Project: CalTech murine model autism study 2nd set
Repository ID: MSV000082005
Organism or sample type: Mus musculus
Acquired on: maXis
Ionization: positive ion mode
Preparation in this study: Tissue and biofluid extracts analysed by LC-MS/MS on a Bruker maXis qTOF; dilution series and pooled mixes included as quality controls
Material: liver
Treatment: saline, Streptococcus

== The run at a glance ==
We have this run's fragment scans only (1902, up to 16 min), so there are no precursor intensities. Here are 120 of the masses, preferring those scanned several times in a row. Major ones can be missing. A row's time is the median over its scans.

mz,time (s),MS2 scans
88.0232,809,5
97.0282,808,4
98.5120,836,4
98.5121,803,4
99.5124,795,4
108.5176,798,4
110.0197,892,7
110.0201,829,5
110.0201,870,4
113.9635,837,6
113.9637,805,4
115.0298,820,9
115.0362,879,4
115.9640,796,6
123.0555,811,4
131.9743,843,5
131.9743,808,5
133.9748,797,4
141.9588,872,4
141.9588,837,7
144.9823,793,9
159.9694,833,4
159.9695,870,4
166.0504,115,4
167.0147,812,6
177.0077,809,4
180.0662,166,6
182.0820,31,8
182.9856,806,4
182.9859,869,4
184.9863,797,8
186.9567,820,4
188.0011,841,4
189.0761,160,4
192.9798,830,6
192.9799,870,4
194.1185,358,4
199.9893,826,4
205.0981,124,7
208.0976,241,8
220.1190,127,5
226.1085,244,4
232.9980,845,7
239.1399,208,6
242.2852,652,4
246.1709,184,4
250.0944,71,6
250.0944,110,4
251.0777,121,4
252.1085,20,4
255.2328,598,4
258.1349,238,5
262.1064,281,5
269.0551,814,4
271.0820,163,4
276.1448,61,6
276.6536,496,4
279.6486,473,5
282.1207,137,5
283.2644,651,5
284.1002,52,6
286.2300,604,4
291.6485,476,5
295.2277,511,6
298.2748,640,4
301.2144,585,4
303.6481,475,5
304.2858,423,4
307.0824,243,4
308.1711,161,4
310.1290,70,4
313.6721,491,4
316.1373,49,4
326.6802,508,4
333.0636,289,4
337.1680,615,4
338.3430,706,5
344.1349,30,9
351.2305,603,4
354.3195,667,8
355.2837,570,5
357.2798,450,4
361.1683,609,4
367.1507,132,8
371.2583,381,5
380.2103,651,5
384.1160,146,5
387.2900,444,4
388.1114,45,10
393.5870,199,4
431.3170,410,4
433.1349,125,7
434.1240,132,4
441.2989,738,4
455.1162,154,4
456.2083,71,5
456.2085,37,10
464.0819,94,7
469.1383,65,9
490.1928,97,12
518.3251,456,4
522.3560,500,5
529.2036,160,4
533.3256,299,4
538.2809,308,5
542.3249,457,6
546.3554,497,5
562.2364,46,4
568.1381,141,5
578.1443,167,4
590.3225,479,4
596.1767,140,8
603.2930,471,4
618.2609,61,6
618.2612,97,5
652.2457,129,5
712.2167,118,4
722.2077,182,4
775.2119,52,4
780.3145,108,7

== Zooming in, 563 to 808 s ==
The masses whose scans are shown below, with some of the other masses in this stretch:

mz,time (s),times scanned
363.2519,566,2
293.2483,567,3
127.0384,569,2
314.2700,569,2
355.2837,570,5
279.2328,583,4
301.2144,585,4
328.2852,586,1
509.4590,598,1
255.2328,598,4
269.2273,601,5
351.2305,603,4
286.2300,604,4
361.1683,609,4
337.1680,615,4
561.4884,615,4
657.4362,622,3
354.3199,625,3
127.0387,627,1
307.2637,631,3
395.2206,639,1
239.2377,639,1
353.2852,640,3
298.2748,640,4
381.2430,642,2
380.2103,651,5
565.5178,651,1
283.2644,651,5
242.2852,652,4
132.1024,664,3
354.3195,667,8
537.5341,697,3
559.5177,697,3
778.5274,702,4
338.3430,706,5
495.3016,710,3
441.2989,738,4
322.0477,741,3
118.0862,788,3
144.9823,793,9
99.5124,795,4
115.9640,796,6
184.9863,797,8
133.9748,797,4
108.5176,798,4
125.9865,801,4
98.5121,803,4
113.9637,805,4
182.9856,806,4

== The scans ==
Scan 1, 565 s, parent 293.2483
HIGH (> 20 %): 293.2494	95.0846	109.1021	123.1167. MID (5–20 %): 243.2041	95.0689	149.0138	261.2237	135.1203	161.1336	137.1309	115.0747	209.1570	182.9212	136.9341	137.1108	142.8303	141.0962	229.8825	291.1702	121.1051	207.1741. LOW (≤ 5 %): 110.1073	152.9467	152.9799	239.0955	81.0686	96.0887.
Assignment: The ion is C19H33O2+.

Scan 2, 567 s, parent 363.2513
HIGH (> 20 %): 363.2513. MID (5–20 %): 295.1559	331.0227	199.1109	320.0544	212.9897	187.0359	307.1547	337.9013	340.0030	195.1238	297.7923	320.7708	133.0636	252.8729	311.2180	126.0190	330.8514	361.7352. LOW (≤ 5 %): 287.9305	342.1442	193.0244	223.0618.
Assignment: Ion formula probably C20H36NaO4+. This ion alone may not settle the call.

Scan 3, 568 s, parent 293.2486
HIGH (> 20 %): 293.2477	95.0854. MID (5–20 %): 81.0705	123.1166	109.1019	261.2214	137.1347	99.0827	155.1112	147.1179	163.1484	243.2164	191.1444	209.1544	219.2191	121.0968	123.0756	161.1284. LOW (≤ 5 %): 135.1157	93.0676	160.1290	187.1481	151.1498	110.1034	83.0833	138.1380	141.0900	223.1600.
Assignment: C19H33O2+; most likely C19H32O2 as [M+H]+. No structure assigned. Confidence 0.79. Likely class: Fatty Acyls.
Peak formulas, by exact mass: 81.0705: C6H9+; 95.0854: C7H11+; 109.1019: C8H13+; 123.1166: C9H15+; 147.1179: C11H15+; 163.1484: C12H19+; 191.1444: C13H19O+; 209.1544: C13H21O2+ (loss of C6H12); 261.2214: C18H29O+ (loss of CH4O); 293.2477: C19H33O2+ (precursor)

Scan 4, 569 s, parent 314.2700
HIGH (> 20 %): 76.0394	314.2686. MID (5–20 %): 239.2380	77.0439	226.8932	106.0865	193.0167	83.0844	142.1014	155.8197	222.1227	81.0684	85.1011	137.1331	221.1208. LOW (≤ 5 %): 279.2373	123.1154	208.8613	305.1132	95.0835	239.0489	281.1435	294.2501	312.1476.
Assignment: Tentatively N-palmitoylglycine, CCCCCCCCCCCCCCCC(=O)NCC(=O)O or a related isomer (C18H35NO3, [M+H]+). Confidence 0.56. Likely class: Carboxylic acids and derivatives.
Peak formulas, by exact mass: 76.0394: C2H6NO2+; 85.1011: C6H13+; 106.0865: C4H12NO2+; 137.1331: C10H17+; 239.2380: C16H31O+ (loss of C2H5NO2); 314.2686: C18H36NO3+ (precursor)

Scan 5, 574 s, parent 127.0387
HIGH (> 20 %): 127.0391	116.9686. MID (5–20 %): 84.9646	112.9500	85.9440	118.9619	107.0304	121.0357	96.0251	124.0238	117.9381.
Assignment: Ion formula probably C6H7O3+. This scan alone may not settle the call.

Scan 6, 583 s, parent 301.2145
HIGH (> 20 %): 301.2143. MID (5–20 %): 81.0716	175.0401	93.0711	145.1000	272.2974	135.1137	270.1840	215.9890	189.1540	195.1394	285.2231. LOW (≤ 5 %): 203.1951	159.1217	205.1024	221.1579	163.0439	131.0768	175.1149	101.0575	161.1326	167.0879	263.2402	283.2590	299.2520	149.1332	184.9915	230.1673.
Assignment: The ion is C18H30NaO2+. This ion alone may not settle the call.

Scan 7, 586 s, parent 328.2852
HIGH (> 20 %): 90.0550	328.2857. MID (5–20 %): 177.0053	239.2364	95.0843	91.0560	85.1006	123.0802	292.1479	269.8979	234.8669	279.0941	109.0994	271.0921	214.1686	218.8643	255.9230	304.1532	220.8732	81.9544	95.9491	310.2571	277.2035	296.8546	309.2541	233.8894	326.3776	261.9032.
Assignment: Tentatively Ala-C16:0, CCCCCCCCCCCCCCCC(=O)NC(C)C(=O)O or a related isomer (C19H37NO3, [M+H]+). Confidence 0.58. Likely class: Carboxylic acids and derivatives.
Ranked candidates for C19H37NO3 [M+H]+: Ala-C16:0, CCCCCCCCCCCCCCCC(=O)NC(C)C(=O)O: 45%; other: 55%
Peak formulas, by exact mass: 85.1006: C6H13+; 90.0550: C3H8NO2+; 123.0802: C8H11O+; 239.2364: C16H31O+ (loss of C3H7NO2); 328.2857: C19H38NO3+ (precursor)

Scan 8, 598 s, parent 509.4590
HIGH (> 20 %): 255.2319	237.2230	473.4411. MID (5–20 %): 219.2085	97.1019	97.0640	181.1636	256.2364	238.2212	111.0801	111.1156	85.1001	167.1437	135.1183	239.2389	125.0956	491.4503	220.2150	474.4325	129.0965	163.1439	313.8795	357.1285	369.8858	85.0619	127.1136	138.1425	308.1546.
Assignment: Possibly a dimer of the ion at 255.2319. Fragments with one fitting formula: 167.1437 C11H19O+, 163.1439 C7H19N2O2+, 97.1019 C7H13+.

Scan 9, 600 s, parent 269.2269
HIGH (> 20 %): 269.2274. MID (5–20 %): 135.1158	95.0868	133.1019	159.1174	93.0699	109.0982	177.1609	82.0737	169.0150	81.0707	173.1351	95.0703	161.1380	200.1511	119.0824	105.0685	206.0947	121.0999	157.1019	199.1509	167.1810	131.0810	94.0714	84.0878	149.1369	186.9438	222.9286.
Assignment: The ion is C20H29+.

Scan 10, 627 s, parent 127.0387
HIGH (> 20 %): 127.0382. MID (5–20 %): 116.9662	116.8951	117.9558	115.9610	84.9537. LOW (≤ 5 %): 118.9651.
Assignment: Ion formula probably C6H7O3+. This scan alone may not settle the call.

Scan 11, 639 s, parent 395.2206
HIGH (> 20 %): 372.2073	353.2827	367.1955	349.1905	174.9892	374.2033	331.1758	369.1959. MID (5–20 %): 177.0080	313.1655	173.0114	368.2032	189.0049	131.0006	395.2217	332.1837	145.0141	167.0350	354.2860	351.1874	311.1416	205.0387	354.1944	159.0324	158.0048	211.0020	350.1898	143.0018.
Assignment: Probably not a sample metabolite as such: iron adduct ion, FeC17H38N3O2Na+. Confidence 0.70.

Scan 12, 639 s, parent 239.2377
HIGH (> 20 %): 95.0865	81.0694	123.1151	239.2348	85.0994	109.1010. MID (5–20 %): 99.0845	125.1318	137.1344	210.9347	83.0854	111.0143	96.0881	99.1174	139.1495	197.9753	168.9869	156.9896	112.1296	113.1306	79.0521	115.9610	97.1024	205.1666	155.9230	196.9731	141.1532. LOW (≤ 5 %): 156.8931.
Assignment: C16H31O+; most likely C16H32O2 as [M+H-H2O]+. No structure assigned. Confidence 0.85. Likely class: Fatty Acyls. This scan alone may not settle the call.
Ranked candidates for C16H32O2 [M+H-H2O]+: Palmitic acid, CCCCCCCCCCCCCCCC(=O)O: 42%; 2,3-dimethyltetradecanoic acid, CCCCCCCCCCCC(C)C(C)C(=O)O: 3%; other: 55%
Peak formulas, by exact mass: 81.0694: C6H9+; 83.0854: C6H11+; 95.0865: C7H11+; 97.1024: C7H13+; 99.1174: C7H15+; 109.1010: C8H13+; 125.1318: C9H17+; 239.2348: C16H31O+ (precursor)

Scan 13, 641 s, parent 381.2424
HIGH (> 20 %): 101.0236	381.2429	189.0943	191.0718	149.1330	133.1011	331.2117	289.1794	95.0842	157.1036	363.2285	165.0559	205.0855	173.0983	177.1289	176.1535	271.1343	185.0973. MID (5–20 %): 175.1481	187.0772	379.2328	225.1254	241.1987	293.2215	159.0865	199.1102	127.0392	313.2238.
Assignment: Ion formula probably C25H33O3+.

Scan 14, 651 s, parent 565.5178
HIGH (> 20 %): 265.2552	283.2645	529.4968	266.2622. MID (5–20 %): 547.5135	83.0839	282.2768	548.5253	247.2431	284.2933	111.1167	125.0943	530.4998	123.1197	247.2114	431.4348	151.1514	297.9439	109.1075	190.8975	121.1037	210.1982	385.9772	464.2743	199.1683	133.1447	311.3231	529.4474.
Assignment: Ion formula probably C36H69O4+.

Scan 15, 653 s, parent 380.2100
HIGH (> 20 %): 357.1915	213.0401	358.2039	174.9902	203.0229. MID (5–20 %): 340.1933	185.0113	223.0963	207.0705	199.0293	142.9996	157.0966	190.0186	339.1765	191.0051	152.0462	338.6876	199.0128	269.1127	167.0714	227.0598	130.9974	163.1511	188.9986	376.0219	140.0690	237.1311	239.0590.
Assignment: Fragments with one fitting formula: 167.0714 C9H11O3+.

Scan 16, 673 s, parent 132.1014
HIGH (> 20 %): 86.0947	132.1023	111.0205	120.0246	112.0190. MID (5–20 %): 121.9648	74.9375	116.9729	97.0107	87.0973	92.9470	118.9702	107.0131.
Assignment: The ion is C6H14NO2+. This scan alone may not settle the call. Much of the strong signal is not assigned to this ion.

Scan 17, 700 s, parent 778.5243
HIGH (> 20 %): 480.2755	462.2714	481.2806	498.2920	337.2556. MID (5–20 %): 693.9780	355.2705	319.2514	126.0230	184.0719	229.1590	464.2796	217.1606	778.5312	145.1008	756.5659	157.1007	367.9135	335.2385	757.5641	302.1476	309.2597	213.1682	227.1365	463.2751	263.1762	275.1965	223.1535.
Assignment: Fragments with one fitting formula: 157.1007 C12H13+, 145.1008 C11H13+.

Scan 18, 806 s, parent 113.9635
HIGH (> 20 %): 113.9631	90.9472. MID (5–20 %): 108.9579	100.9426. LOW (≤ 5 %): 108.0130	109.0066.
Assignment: Reads as inorganic or metal-containing ion. Confidence 0.80.

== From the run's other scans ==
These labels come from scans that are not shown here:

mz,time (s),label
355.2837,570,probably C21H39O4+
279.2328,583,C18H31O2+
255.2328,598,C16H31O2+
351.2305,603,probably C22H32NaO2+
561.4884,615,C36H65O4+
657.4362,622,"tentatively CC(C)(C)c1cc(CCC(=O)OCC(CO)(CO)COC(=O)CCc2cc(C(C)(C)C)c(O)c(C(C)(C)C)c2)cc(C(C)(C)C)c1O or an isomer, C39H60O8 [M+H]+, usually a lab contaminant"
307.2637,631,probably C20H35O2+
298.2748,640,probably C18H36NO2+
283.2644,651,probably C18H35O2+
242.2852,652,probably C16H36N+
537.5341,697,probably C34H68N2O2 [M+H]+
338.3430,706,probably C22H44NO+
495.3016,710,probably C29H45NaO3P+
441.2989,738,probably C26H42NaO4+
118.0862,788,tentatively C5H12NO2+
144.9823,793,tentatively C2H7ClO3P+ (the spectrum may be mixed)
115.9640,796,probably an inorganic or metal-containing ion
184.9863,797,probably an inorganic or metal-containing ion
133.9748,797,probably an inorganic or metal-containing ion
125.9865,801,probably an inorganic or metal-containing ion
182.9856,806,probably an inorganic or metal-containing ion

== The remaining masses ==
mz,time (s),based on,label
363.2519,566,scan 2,tentatively C20H36NaO4+
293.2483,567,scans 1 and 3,probably C19H32O2 [M+H]+
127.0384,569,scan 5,tentatively C6H7O3+
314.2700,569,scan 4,"tentatively N-palmitoylglycine or an isomer, C18H35NO3 [M+H]+"
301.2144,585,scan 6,probably C18H30NaO2+
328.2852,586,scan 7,"tentatively Ala-C16:0 or an isomer, C19H37NO3 [M+H]+"
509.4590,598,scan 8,no label
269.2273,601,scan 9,probably C20H29+
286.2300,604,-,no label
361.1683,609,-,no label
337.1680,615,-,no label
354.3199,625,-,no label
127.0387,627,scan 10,tentatively C6H7O3+
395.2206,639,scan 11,probably an iron adduct ion
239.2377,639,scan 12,probably C16H32O2 [M+H-H2O]+
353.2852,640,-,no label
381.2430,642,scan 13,tentatively C25H33O3+
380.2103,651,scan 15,no label
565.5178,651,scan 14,tentatively C36H69O4+
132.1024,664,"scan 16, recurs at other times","probably C6H14NO2+ (the spectrum may be mixed) (perhaps background, or a peak's tail)"
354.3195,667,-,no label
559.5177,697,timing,probably [M+Na]+ of the molecule that gives 537.5341 (C34H68N2O2)
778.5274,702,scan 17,no label
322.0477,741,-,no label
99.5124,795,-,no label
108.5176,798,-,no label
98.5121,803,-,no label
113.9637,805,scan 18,probably an inorganic or metal-containing ion

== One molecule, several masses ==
- At 697 s, 2 masses probably come from one molecule, C34H68N2O2: 537.5341 [M+H]+ and 559.5177 [M+Na]+.